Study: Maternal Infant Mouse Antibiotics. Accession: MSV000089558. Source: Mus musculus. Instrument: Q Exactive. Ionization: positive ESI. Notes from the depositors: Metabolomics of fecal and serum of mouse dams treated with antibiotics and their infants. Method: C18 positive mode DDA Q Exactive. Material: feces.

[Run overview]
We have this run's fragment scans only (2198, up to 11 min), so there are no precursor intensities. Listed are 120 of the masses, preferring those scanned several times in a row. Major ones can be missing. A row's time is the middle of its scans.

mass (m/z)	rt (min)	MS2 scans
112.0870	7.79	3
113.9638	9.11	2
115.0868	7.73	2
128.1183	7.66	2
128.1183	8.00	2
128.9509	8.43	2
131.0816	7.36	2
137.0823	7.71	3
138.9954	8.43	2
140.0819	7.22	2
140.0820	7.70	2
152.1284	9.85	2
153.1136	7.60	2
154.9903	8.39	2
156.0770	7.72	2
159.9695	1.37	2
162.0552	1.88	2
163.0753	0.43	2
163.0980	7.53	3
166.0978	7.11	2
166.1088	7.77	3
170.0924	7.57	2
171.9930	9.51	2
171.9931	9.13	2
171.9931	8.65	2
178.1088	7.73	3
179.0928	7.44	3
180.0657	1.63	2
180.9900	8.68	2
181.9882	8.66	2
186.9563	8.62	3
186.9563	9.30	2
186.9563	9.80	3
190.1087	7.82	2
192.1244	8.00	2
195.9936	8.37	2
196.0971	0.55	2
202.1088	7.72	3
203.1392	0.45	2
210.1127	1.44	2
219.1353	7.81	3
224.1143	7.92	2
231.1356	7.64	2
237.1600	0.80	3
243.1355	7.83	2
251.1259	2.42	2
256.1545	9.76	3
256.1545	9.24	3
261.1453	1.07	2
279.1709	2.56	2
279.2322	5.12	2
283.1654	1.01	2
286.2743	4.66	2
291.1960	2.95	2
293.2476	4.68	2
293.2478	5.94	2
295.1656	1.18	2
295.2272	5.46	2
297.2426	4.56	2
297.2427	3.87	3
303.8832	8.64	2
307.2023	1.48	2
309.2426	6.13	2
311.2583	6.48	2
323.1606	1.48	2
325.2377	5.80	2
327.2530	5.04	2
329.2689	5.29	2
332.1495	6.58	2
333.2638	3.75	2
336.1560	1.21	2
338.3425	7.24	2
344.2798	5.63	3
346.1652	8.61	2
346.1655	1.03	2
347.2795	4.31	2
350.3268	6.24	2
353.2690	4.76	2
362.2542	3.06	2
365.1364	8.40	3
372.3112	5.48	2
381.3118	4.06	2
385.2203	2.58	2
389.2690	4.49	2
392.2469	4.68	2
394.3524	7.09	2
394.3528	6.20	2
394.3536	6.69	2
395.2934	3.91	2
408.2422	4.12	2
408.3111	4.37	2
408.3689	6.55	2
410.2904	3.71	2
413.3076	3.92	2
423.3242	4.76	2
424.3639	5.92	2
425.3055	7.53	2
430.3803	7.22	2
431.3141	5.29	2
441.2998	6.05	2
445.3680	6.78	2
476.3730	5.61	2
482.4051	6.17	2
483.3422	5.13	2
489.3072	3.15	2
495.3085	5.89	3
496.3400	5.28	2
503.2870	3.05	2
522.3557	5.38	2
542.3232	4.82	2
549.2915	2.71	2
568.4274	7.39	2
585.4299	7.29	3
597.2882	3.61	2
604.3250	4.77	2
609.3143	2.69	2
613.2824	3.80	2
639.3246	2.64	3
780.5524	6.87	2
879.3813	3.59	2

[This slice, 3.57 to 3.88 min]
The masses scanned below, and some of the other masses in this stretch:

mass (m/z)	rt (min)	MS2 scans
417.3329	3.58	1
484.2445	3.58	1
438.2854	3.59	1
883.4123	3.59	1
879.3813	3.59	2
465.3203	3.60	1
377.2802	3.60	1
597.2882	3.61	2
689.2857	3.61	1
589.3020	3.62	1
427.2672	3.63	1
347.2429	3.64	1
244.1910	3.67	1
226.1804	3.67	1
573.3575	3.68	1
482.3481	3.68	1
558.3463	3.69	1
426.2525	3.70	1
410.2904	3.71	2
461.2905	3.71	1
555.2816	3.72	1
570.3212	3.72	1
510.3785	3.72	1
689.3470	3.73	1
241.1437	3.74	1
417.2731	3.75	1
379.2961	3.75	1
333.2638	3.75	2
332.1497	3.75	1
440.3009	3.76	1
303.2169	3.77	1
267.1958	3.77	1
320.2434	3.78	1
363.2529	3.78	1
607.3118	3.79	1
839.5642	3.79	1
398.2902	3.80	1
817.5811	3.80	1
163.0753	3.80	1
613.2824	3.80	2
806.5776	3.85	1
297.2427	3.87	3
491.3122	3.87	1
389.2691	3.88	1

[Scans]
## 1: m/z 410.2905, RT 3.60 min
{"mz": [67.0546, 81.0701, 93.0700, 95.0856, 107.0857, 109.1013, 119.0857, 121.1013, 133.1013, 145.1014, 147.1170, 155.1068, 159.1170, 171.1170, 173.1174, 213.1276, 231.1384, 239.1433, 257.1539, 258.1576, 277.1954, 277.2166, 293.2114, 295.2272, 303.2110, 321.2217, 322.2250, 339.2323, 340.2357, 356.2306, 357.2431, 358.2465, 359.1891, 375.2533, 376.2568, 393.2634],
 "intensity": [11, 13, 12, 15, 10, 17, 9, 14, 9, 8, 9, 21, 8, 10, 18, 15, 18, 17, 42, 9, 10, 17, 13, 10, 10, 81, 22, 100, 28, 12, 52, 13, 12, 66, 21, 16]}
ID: Likely formula C23H36O5 ([M+NH4]+, ion C23H40NO5+). Confidence 0.92.
Peak formulas, by exact mass:
- 67.0546 = C5H7+
- 81.0701 = C6H9+
- 93.0700 = C7H9+
- 95.0856 = C7H11+
- 107.0857 = C8H11+
- 109.1013 = C8H13+
- 119.0857 = C9H11+
- 133.1013 = C10H13+
- 145.1014 = C11H13+
- 147.1170 = C11H15+
- 155.1068 = C9H15O2+
- 159.1170 = C12H15+
- 171.1170 = C13H15+
- 173.1174 = C9H17O3+
- 213.1276 = C15H17O+
- 277.1954 = C21H25+
- 277.2166 = C18H29O2+
- 293.2114 = C18H29O3+
- 295.2272 = C18H31O3+
- 321.2217 = C23H29O+
- 339.2323 = C23H31O2+
- 357.2431 = C23H33O3+
- 375.2533 = C23H35O4+
- 393.2634 = C23H37O5+
Ranked candidates for C23H36O5 [M+NH4]+:
- CC(CC(=O)O)C1CCC2C3C(=O)CC4CC(O)CCC4(C)C3CC(O)C12C 25%
- CC12CCC(O)CC1CC(=O)C1C2CC(O)C2(C)C(CCCC(=O)O)CCC12 7%
- CCCC1(C(O)CC=CC2C(O)CC(=O)C2CC=CCCCC(=O)O)CCC1 6%
- CC(CCC(=O)O)C1CCC2C3C(O)CC4CC(O)CCC4(C)C3CC3OC312 3%
- none of these 59%

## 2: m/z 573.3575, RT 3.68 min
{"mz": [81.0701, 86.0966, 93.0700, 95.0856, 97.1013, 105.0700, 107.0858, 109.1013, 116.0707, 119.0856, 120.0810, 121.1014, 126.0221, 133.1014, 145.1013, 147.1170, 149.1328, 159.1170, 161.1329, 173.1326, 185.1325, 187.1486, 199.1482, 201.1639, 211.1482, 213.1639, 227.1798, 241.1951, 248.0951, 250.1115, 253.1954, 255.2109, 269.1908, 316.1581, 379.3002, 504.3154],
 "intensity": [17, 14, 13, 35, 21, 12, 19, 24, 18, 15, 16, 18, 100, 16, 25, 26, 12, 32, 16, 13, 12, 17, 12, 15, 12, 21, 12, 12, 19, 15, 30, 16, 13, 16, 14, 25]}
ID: Tentative composition C29H53N2O7S+. Confidence 0.50.
Peak formulas, by exact mass:
- 81.0701 = C6H9+
- 86.0966 = C5H12N+
- 93.0700 = C7H9+
- 95.0856 = C7H11+
- 97.1013 = C7H13+
- 105.0700 = C8H9+
- 107.0858 = C8H11+
- 109.1013 = C8H13+
- 116.0707 = C5H10NO2+
- 119.0856 = C9H11+
- 120.0810 = C8H10N+
- 126.0221 = C2H8NO3S+
- 133.1014 = C10H13+
- 145.1013 = C11H13+
- 147.1170 = C11H15+
- 149.1328 = C11H17+
- 159.1170 = C12H15+
- 161.1329 = C12H17+
- 173.1326 = C13H17+
- 185.1325 = C14H17+
- 187.1486 = C14H19+
- 199.1482 = C15H19+
- 201.1639 = C15H21+
- 211.1482 = C16H19+
- 213.1639 = C16H21+
- 227.1798 = C17H23+
- 241.1951 = C18H25+
- 248.0951 = C10H18NO4S+
- 250.1115 = C10H20NO4S+
- 253.1954 = C19H25+
- 255.2109 = C19H27+
- 269.1908 = C19H25O+
- 316.1581 = C15H26NO4S+

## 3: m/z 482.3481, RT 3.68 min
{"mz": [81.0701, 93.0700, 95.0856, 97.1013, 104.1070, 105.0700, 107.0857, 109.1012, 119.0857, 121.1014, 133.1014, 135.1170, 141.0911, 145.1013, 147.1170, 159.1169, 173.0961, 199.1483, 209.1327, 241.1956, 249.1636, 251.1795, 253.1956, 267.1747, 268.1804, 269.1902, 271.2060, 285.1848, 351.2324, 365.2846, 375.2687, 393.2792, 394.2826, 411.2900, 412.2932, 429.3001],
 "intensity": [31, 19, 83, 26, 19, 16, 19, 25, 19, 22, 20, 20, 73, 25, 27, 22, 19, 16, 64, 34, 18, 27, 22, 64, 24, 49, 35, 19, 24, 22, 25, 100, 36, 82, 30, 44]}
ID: Likely formula C27H44O6 ([M+NH4]+, ion C27H48NO6+). Confidence 0.98.
Peak formulas, by exact mass:
- 81.0701 = C6H9+
- 93.0700 = C7H9+
- 95.0856 = C7H11+
- 97.1013 = C7H13+
- 105.0700 = C8H9+
- 107.0857 = C8H11+
- 109.1012 = C8H13+
- 119.0857 = C9H11+
- 133.1014 = C10H13+
- 135.1170 = C10H15+
- 141.0911 = C8H13O2+
- 145.1013 = C11H13+
- 147.1170 = C11H15+
- 159.1169 = C12H15+
- 173.0961 = C12H13O+
- 199.1483 = C15H19+
- 209.1327 = C16H17+
- 241.1956 = C18H25+
- 249.1636 = C19H21+
- 251.1795 = C19H23+
- 253.1956 = C19H25+
- 351.2324 = C24H31O2+
- 365.2846 = C26H37O+
- 393.2792 = C27H37O2+
- 411.2900 = C27H39O3+
- 429.3001 = C27H41O4+

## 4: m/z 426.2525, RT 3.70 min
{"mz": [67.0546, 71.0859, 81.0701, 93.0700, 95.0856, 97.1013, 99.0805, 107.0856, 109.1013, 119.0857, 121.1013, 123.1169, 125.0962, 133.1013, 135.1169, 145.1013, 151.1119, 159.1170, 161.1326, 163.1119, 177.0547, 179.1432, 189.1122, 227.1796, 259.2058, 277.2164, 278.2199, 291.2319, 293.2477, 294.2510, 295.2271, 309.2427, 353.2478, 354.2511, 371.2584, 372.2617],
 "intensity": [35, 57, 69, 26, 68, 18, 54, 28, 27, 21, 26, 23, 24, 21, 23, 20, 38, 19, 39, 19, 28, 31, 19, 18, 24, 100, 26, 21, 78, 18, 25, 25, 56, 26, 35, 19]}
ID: Small ions: 163.1119 C11H15O+, 161.1326 C12H17+, 159.1170 C12H15+, 151.1119 C10H15O+, 145.1013 C11H13+, 135.1169 C10H15+, 133.1013 C10H13+, 125.0962 C8H13O+, 123.1169 C9H15+, 119.0857 C9H11+, 109.1013 C8H13+, 107.0856 C8H11+, 99.0805 C6H11O+, 97.1013 C7H13+, 95.0856 C7H11+, 93.0700 C7H9+, 81.0701 C6H9+, 71.0859 C5H11+, 67.0546 C5H7+. Formula: undetermined. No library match.

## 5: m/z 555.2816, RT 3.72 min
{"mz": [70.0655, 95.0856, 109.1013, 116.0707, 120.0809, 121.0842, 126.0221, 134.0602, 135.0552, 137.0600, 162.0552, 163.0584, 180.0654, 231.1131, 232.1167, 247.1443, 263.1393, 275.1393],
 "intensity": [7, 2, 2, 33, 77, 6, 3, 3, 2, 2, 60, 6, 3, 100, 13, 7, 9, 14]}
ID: Tentative composition C29H39N4O7+. Confidence 0.87.
Peak formulas, by exact mass:
- 70.0655 = C4H8N+
- 116.0707 = C5H10NO2+
- 120.0809 = C8H10N+
- 162.0552 = C9H8NO2+
- 231.1131 = C13H15N2O2+
- 247.1443 = C14H19N2O2+
- 263.1393 = C14H19N2O3+
- 275.1393 = C15H19N2O3+

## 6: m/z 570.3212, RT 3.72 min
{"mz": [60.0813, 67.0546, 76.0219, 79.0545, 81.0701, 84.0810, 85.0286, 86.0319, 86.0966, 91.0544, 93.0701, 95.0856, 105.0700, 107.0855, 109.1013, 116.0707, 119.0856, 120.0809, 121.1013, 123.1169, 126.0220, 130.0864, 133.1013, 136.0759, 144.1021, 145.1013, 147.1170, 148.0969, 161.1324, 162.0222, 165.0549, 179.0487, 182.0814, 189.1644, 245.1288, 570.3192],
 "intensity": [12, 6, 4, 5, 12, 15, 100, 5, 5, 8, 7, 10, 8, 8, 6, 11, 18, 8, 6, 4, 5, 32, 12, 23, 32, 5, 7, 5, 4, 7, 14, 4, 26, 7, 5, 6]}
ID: Candidate ion formulas, none certain: C28H48N3O7S+ 0.62; C36H44NO5+ 0.31. Assuming C28H48N3O7S+: assigned ions: 245.1288 C14H17N2O2+, 189.1644 C14H21+, 182.0814 C9H12NO3+, 165.0549 C9H9O3+, 162.0222 C5H8NO3S+, 161.1324 C12H17+, 148.0969 C6H14NO3+, 147.1170 C11H15+, 145.1013 C11H13+, 144.1021 C7H14NO2+, 136.0759 C8H10NO+, 133.1013 C10H13+, 130.0864 C6H12NO2+, 126.0220 C2H8NO3S+, 123.1169 C9H15+, 120.0809 C8H10N+, 119.0856 C9H11+, 116.0707 C5H10NO2+, 109.1013 C8H13+, 107.0855 C8H11+, 105.0700 C8H9+, 95.0856 C7H11+, 93.0701 C7H9+, 91.0544 C7H7+, 86.0966 C5H12N+, 85.0286 C4H5O2+, 84.0810 C5H10N+, 81.0701 C6H9+, 79.0545 C6H7+, 67.0546 C5H7+, 60.0813 C3H10N+. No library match.

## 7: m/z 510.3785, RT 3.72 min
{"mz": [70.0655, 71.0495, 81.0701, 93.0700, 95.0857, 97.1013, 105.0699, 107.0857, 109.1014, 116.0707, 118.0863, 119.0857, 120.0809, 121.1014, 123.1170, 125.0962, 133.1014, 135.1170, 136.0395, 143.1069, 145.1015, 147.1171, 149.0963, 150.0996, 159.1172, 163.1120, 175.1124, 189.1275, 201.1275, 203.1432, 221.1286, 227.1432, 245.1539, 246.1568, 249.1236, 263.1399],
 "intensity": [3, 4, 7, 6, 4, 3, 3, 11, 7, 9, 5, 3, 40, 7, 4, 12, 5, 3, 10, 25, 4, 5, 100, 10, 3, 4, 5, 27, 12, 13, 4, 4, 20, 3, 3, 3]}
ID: Tentative composition C29H52NO6+. Confidence 0.78.
Peak formulas, by exact mass:
- 81.0701 = C6H9+
- 93.0700 = C7H9+
- 95.0857 = C7H11+
- 107.0857 = C8H11+
- 109.1014 = C8H13+
- 125.0962 = C8H13O+
- 133.1014 = C10H13+
- 143.1069 = C8H15O2+
- 147.1171 = C11H15+
- 149.0963 = C10H13O+
- 175.1124 = C12H15O+
- 189.1275 = C13H17O+
- 201.1275 = C14H17O+
- 203.1432 = C14H19O+
- 227.1432 = C16H19O+
- 245.1539 = C16H21O2+

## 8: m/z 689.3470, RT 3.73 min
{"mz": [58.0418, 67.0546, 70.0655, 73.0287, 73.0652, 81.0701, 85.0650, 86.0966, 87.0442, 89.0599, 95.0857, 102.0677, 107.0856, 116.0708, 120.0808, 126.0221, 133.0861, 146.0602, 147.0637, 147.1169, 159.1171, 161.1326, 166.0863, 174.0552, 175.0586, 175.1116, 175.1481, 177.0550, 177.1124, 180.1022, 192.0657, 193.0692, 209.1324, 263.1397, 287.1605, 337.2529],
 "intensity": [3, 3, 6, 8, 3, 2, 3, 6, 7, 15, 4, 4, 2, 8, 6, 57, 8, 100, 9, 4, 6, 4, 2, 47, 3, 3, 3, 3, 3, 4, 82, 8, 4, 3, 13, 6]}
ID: Small ions: 159.1171 C12H15+, 133.0861 C6H13O3+, 120.0808 C8H10N+, 116.0708 C5H10NO2+, 89.0599 C4H9O2+, 87.0442 C4H7O2+, 86.0966 C5H12N+, 73.0287 C3H5O2+, 70.0655 C4H8N+. Formula: undetermined. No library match.

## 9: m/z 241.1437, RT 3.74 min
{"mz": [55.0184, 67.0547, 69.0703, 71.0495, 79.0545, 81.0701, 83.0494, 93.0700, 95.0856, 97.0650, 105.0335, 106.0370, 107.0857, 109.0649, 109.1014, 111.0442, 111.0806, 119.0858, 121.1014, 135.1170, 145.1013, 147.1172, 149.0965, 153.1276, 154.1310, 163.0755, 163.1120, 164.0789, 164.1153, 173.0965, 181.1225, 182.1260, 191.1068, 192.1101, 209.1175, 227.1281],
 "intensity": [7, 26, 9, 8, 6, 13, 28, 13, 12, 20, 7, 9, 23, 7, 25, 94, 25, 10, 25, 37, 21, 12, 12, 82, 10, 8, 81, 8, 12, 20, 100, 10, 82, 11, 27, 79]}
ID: Likely formula C13H20O4 ([M+H]+, ion C13H21O4+). Confidence 0.71.
Peak formulas, by exact mass:
- 55.0184 = C3H3O+
- 67.0547 = C5H7+
- 69.0703 = C5H9+
- 71.0495 = C4H7O+
- 79.0545 = C6H7+
- 81.0701 = C6H9+
- 83.0494 = C5H7O+
- 93.0700 = C7H9+
- 95.0856 = C7H11+
- 97.0650 = C6H9O+
- 105.0335 = C7H5O+
- 107.0857 = C8H11+
- 109.0649 = C7H9O+
- 109.1014 = C8H13+
- 111.0442 = C6H7O2+
- 111.0806 = C7H11O+
- 119.0858 = C9H11+
- 135.1170 = C10H15+
- 145.1013 = C11H13+
- 147.1172 = C11H15+
- 149.0965 = C10H13O+
- 153.1276 = C10H17O+
- 163.0755 = C10H11O2+
- 163.1120 = C11H15O+
- 173.0965 = C12H13O+
- 181.1225 = C11H17O2+
- 191.1068 = C12H15O2+
- 209.1175 = C12H17O3+
- 227.1281 = C12H19O4+
Ranked candidates for C13H20O4 [M+H]+:
- methyl 7-(3-hydroxy-5-oxocyclopenten-1-yl)heptanoate, COC(=O)CCCCCCC1=CC(O)CC1=O 9%
- methyl 7-(2,5-dioxocyclopentyl)heptanoate, COC(=O)CCCCCCC1C(=O)CCC1=O 9%
- methyl 7-(2-methyl-5-oxo-2H-furan-4-yl)heptanoate, COC(=O)CCCCCCC1=CC(C)OC1=O 4%
- methyl 7-(4-hydroxy-5-oxocyclopenten-1-yl)heptanoate, COC(=O)CCCCCCC1=CCC(O)C1=O 4%
- none of these 74%

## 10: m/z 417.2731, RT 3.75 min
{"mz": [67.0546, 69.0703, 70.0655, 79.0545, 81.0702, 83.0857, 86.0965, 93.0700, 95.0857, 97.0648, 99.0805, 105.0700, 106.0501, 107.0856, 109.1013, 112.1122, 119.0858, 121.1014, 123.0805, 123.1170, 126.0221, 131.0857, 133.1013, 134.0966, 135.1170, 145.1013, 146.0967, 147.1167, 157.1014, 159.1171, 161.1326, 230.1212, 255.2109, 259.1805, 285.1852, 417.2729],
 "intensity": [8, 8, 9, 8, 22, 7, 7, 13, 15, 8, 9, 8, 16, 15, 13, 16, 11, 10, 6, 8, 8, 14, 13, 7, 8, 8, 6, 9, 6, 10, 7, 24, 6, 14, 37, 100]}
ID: Tentative composition C22H38N2NaO4+. This ion alone may not settle the call. Confidence 0.82.
Peak formulas, by exact mass:
- 67.0546 = C5H7+
- 69.0703 = C5H9+
- 70.0655 = C4H8N+
- 79.0545 = C6H7+
- 81.0702 = C6H9+
- 83.0857 = C6H11+
- 86.0965 = C5H12N+
- 93.0700 = C7H9+
- 95.0857 = C7H11+
- 97.0648 = C6H9O+
- 99.0805 = C6H11O+
- 105.0700 = C8H9+
- 106.0501 = C3H8NO3+
- 107.0856 = C8H11+
- 109.1013 = C8H13+
- 112.1122 = C7H14N+
- 119.0858 = C9H11+
- 123.0805 = C8H11O+
- 123.1170 = C9H15+
- 131.0857 = C10H11+
- 133.1013 = C10H13+
- 134.0966 = C9H12N+
- 135.1170 = C10H15+
- 145.1013 = C11H13+
- 146.0967 = C10H12N+
- 147.1167 = C11H15+
- 157.1014 = C12H13+
- 159.1171 = C12H15+
- 161.1326 = C12H17+
- 255.2109 = C19H27+
- 259.1805 = C16H23N2O+
- 285.1852 = C19H25O2+
- 417.2729 = C22H38N2NaO4+ (precursor)

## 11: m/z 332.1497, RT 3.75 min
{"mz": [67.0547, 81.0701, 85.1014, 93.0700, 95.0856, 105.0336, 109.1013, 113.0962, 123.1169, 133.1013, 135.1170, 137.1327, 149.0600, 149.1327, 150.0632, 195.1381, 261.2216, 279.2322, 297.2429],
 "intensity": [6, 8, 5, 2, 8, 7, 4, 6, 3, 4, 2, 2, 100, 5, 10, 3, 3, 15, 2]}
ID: [M+NH4]+ of C18H18O5; probably Diethylene glycol dibenzoate, O=C(OCCOCCOC(=O)c1ccccc1)c1ccccc1 or a near isomer. Confidence 0.82.
Peak formulas, by exact mass:
- 67.0547 = C5H7+
- 81.0701 = C6H9+
- 85.1014 = C6H13+
- 95.0856 = C7H11+
- 105.0336 = C7H5O+
- 109.1013 = C8H13+
- 113.0962 = C7H13O+
- 133.1013 = C10H13+
- 149.0600 = C9H9O2+
- 149.1327 = C11H17+
Ranked candidates for C18H18O5 [M+NH4]+:
- Diethylene glycol dibenzoate, O=C(OCCOCCOC(=O)c1ccccc1)c1ccccc1 45%
- none of these 55%

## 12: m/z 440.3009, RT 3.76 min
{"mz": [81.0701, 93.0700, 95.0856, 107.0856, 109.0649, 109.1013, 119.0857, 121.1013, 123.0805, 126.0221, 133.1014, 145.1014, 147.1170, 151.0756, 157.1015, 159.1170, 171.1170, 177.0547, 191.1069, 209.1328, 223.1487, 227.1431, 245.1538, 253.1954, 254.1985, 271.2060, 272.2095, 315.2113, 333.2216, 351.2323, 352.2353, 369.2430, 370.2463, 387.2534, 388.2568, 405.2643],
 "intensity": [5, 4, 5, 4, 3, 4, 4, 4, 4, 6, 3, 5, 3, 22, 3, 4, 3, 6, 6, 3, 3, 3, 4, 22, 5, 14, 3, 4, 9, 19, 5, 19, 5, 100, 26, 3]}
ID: Tentative composition C24H42NO6+. Confidence 0.50.
Peak formulas, by exact mass:
- 81.0701 = C6H9+
- 95.0856 = C7H11+
- 145.1014 = C11H13+
- 151.0756 = C9H11O2+
- 159.1170 = C12H15+
- 177.0547 = C10H9O3+
- 191.1069 = C12H15O2+
- 351.2323 = C24H31O2+
- 369.2430 = C24H33O3+
- 387.2534 = C24H35O4+

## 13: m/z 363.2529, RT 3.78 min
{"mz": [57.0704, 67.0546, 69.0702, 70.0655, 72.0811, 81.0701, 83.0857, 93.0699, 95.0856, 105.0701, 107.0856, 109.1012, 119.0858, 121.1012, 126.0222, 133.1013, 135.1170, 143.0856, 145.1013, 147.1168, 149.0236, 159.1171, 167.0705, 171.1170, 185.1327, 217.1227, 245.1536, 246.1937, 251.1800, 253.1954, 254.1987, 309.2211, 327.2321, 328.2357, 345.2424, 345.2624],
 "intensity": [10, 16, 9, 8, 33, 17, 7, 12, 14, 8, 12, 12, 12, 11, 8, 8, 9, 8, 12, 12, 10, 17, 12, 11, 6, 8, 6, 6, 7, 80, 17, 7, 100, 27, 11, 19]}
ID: Composition C22H35O4+; not identified further. Confidence 0.99.
Peak formulas, by exact mass:
- 57.0704 = C4H9+
- 67.0546 = C5H7+
- 69.0702 = C5H9+
- 81.0701 = C6H9+
- 83.0857 = C6H11+
- 93.0699 = C7H9+
- 95.0856 = C7H11+
- 105.0701 = C8H9+
- 107.0856 = C8H11+
- 109.1012 = C8H13+
- 119.0858 = C9H11+
- 133.1013 = C10H13+
- 135.1170 = C10H15+
- 143.0856 = C11H11+
- 145.1013 = C11H13+
- 147.1168 = C11H15+
- 149.0236 = C8H5O3+
- 159.1171 = C12H15+
- 167.0705 = C9H11O3+
- 171.1170 = C13H15+
- 185.1327 = C14H17+
- 217.1227 = C14H17O2+
- 245.1536 = C16H21O2+
- 251.1800 = C19H23+
- 253.1954 = C19H25+
- 309.2211 = C22H29O+
- 327.2321 = C22H31O2+
- 345.2424 = C22H33O3+
Ranked candidates:
- Bisnorcholic acid, CC(C(=O)O)C1CCC2C3C(O)CC4CC(O)CCC4(C)C3CC(O)C12C as [M+H-H2O]+ 41%
- Dinoravicholic acid, CC(C(=O)O)C1C(O)CC2C3C(O)CC4CC(O)CCC4(C)C3CCC21C as [M+H-H2O]+ 12%
- CC1C(=O)OC2CC3C4CCC5CC(O)CCC5(C)C4CC(O)C3(C)C21 as [M+H]+ 4%
- none of these 43%

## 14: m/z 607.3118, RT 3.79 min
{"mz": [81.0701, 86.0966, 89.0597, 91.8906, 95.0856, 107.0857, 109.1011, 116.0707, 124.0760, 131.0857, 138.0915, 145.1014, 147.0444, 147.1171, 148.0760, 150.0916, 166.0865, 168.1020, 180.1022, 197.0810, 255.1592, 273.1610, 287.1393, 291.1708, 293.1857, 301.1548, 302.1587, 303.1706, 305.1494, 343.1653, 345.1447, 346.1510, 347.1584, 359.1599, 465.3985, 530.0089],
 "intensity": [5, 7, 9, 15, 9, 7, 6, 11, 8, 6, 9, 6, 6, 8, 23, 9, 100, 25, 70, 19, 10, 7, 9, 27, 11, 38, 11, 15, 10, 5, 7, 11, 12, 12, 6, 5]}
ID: Tentative composition C33H43N4O7+. Confidence 0.84. Class: Tetrapyrroles and derivatives. This scan alone may not settle the call.
Peak formulas, by exact mass:
- 81.0701 = C6H9+
- 86.0966 = C5H12N+
- 95.0856 = C7H11+
- 107.0857 = C8H11+
- 109.1011 = C8H13+
- 116.0707 = C5H10NO2+
- 124.0760 = C7H10NO+
- 131.0857 = C10H11+
- 138.0915 = C8H12NO+
- 145.1014 = C11H13+
- 147.0444 = C9H7O2+
- 147.1171 = C11H15+
- 148.0760 = C9H10NO+
- 150.0916 = C9H12NO+
- 166.0865 = C9H12NO2+
- 168.1020 = C9H14NO2+
- 180.1022 = C10H14NO2+
- 197.0810 = C10H13O4+
- 255.1592 = C14H23O4+
- 273.1610 = C16H21N2O2+
- 287.1393 = C16H19N2O3+
- 291.1708 = C16H23N2O3+
- 293.1857 = C16H25N2O3+
- 301.1548 = C17H21N2O3+
- 303.1706 = C17H23N2O3+
- 305.1494 = C16H21N2O4+
- 343.1653 = C19H23N2O4+
- 345.1447 = C18H21N2O5+
- 359.1599 = C19H23N2O5+

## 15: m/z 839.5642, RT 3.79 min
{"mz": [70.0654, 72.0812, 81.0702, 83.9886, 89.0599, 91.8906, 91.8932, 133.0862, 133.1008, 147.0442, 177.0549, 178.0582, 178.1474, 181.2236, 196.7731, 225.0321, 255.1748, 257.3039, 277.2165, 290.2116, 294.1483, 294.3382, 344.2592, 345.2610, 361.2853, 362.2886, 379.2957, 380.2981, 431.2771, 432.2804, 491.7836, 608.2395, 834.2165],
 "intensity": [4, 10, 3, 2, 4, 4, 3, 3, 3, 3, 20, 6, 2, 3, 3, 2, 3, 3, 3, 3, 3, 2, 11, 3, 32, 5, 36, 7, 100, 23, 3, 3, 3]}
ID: Tentative composition C48H80NaO10+. This ion alone may not settle the call. Confidence 0.82.
Peak formulas, by exact mass:
- 177.0549 = C10H9O3+
- 431.2771 = C24H40NaO5+

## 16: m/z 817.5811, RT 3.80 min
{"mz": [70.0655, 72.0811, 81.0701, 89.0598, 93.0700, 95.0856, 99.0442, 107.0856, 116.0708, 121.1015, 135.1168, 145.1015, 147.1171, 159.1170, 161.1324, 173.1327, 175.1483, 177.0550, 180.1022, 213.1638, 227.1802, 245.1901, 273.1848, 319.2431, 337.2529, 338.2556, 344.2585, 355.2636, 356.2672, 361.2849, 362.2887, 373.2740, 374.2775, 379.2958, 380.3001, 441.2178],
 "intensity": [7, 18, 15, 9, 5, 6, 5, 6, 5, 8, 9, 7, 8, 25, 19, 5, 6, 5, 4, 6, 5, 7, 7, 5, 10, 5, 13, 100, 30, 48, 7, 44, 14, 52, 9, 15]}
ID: Tentative composition C48H81O10+. This scan alone may not settle the call. Confidence 0.82.
Peak formulas, by exact mass:
- 81.0701 = C6H9+
- 93.0700 = C7H9+
- 95.0856 = C7H11+
- 99.0442 = C5H7O2+
- 107.0856 = C8H11+
- 135.1168 = C10H15+
- 145.1015 = C11H13+
- 147.1171 = C11H15+
- 159.1170 = C12H15+
- 161.1324 = C12H17+
- 173.1327 = C13H17+
- 175.1483 = C13H19+
- 177.0550 = C10H9O3+
- 213.1638 = C16H21+
- 227.1802 = C17H23+
- 245.1901 = C17H25O+
- 273.1848 = C18H25O2+
- 319.2431 = C24H31+
- 337.2529 = C24H33O+
- 355.2636 = C24H35O2+
- 373.2740 = C24H37O3+

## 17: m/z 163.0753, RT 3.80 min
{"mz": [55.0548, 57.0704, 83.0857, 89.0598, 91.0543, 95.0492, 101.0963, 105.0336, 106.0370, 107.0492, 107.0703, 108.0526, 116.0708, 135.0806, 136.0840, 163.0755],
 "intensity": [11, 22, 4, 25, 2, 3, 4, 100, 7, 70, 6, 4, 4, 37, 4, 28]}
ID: Composition C10H11O2+; not identified further. Confidence 1.00.
Peak formulas, by exact mass:
- 55.0548 = C4H7+
- 105.0336 = C7H5O+
- 107.0492 = C7H7O+
- 135.0806 = C9H11O+
- 163.0755 = C10H11O2+ (precursor)

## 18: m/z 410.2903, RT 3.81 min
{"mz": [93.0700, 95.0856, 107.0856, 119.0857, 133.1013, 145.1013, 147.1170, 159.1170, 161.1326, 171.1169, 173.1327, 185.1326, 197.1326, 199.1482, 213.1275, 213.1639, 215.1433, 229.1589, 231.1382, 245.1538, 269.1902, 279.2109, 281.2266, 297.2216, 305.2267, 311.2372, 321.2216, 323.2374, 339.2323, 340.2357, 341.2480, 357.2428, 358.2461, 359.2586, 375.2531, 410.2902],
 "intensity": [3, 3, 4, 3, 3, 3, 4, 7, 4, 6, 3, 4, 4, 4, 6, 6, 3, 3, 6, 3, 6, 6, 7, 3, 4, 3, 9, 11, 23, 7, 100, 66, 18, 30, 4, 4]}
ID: Likely formula C23H36O5 ([M+NH4]+, ion C23H40NO5+).

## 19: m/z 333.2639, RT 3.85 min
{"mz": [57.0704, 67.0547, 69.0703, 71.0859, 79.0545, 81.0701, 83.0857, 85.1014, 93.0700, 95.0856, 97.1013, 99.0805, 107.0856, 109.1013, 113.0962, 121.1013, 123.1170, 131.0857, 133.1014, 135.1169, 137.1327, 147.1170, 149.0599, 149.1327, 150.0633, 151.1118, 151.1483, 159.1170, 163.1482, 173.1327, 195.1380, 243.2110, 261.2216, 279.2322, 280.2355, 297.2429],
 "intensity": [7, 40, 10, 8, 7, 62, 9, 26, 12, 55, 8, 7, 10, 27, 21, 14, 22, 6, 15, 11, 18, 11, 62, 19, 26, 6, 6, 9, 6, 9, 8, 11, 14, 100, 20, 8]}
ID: Likely formula C18H36O5 ([M+H]+, ion C18H37O5+). Confidence 0.97.
Peak formulas, by exact mass:
- 57.0704 = C4H9+
- 67.0547 = C5H7+
- 69.0703 = C5H9+
- 71.0859 = C5H11+
- 79.0545 = C6H7+
- 81.0701 = C6H9+
- 83.0857 = C6H11+
- 85.1014 = C6H13+
- 93.0700 = C7H9+
- 95.0856 = C7H11+
- 97.1013 = C7H13+
- 99.0805 = C6H11O+
- 107.0856 = C8H11+
- 109.1013 = C8H13+
- 113.0962 = C7H13O+
- 123.1170 = C9H15+
- 131.0857 = C10H11+
- 133.1014 = C10H13+
- 135.1169 = C10H15+
- 137.1327 = C10H17+
- 147.1170 = C11H15+
- 149.1327 = C11H17+
- 151.1118 = C10H15O+
- 151.1483 = C11H19+
- 159.1170 = C12H15+
- 163.1482 = C12H19+
- 173.1327 = C13H17+
- 243.2110 = C18H27+
- 261.2216 = C18H29O+
- 279.2322 = C18H31O2+
- 297.2429 = C18H33O3+
Ranked candidates for C18H36O5 [M+H]+:
- CCCCCC(O)C(O)CC(O)CCCCCCCCC(=O)O (in silico) 5%
- 9,10,13-trihydroxystearic acid, CCCCCC(O)CCC(O)C(O)CCCCCCCC(=O)O 4%
- 9,12,13-trihydroxyoctadecanoic acid, CCCCCC(O)C(O)CCC(O)CCCCCCCC(=O)O (in silico) 3%
- none of these 88%

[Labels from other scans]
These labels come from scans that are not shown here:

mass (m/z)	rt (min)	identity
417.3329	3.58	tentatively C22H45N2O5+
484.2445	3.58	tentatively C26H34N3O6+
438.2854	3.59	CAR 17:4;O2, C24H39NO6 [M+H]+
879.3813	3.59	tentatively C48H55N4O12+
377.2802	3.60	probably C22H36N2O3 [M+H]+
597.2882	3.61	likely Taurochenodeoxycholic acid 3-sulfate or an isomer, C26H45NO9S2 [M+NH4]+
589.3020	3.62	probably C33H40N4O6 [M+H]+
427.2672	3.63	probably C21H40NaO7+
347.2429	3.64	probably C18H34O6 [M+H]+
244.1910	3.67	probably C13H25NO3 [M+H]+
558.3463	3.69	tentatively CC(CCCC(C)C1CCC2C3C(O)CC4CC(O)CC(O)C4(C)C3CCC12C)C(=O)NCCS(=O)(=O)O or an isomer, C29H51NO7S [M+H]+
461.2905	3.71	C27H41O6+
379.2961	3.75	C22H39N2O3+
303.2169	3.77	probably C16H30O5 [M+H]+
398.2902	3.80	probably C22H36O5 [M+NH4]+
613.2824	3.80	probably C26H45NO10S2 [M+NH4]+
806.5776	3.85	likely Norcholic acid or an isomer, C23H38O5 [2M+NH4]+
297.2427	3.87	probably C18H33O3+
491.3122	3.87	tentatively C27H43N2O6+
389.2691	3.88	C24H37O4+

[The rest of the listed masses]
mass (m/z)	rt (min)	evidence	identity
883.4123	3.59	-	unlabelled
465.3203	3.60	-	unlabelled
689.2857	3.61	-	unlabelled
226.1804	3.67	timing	probably [M+H-H2O]+ of the molecule that gives 244.1910 (C13H25NO3)
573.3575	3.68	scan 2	tentatively C29H53N2O7S+
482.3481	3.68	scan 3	probably C27H44O6 [M+NH4]+
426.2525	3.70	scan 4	unlabelled
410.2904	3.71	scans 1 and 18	probably C23H36O5 [M+NH4]+
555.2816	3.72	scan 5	tentatively C29H39N4O7+
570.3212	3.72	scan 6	unlabelled
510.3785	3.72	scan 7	tentatively C29H52NO6+
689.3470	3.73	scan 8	unlabelled
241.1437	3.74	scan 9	probably C13H20O4 [M+H]+
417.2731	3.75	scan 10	tentatively C22H38N2NaO4+
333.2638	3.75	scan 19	probably C18H36O5 [M+H]+
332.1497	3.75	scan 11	likely Diethylene glycol dibenzoate or an isomer, C18H18O5 [M+NH4]+, usually a lab contaminant
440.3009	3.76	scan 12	tentatively C24H42NO6+
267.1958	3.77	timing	probably [M+H-2H2O]+ of the molecule that gives 303.2169 (C16H30O5)
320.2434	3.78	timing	probably [M+NH4]+ of the molecule that gives 303.2169 (C16H30O5)
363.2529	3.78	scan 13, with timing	probably [M+H-H2O]+ of the molecule that gives 398.2902 (C22H36O5)
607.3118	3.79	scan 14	tentatively C33H43N4O7+
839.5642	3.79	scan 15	tentatively C48H80NaO10+
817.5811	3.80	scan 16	tentatively C48H81O10+
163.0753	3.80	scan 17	C10H11O2+

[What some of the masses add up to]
- At 3.67 min, 2 masses probably come from one molecule, C13H25NO3: 244.1910 [M+H]+ and 226.1804 [M+H-H2O]+.
- At 3.77 min, 3 masses probably come from one molecule, C16H30O5: 303.2169 [M+H]+, 320.2434 [M+NH4]+ and 267.1958 [M+H-2H2O]+.
- At 3.80 min, 2 masses probably come from one molecule, C22H36O5: 398.2902 [M+NH4]+ and 363.2529 [M+H-H2O]+.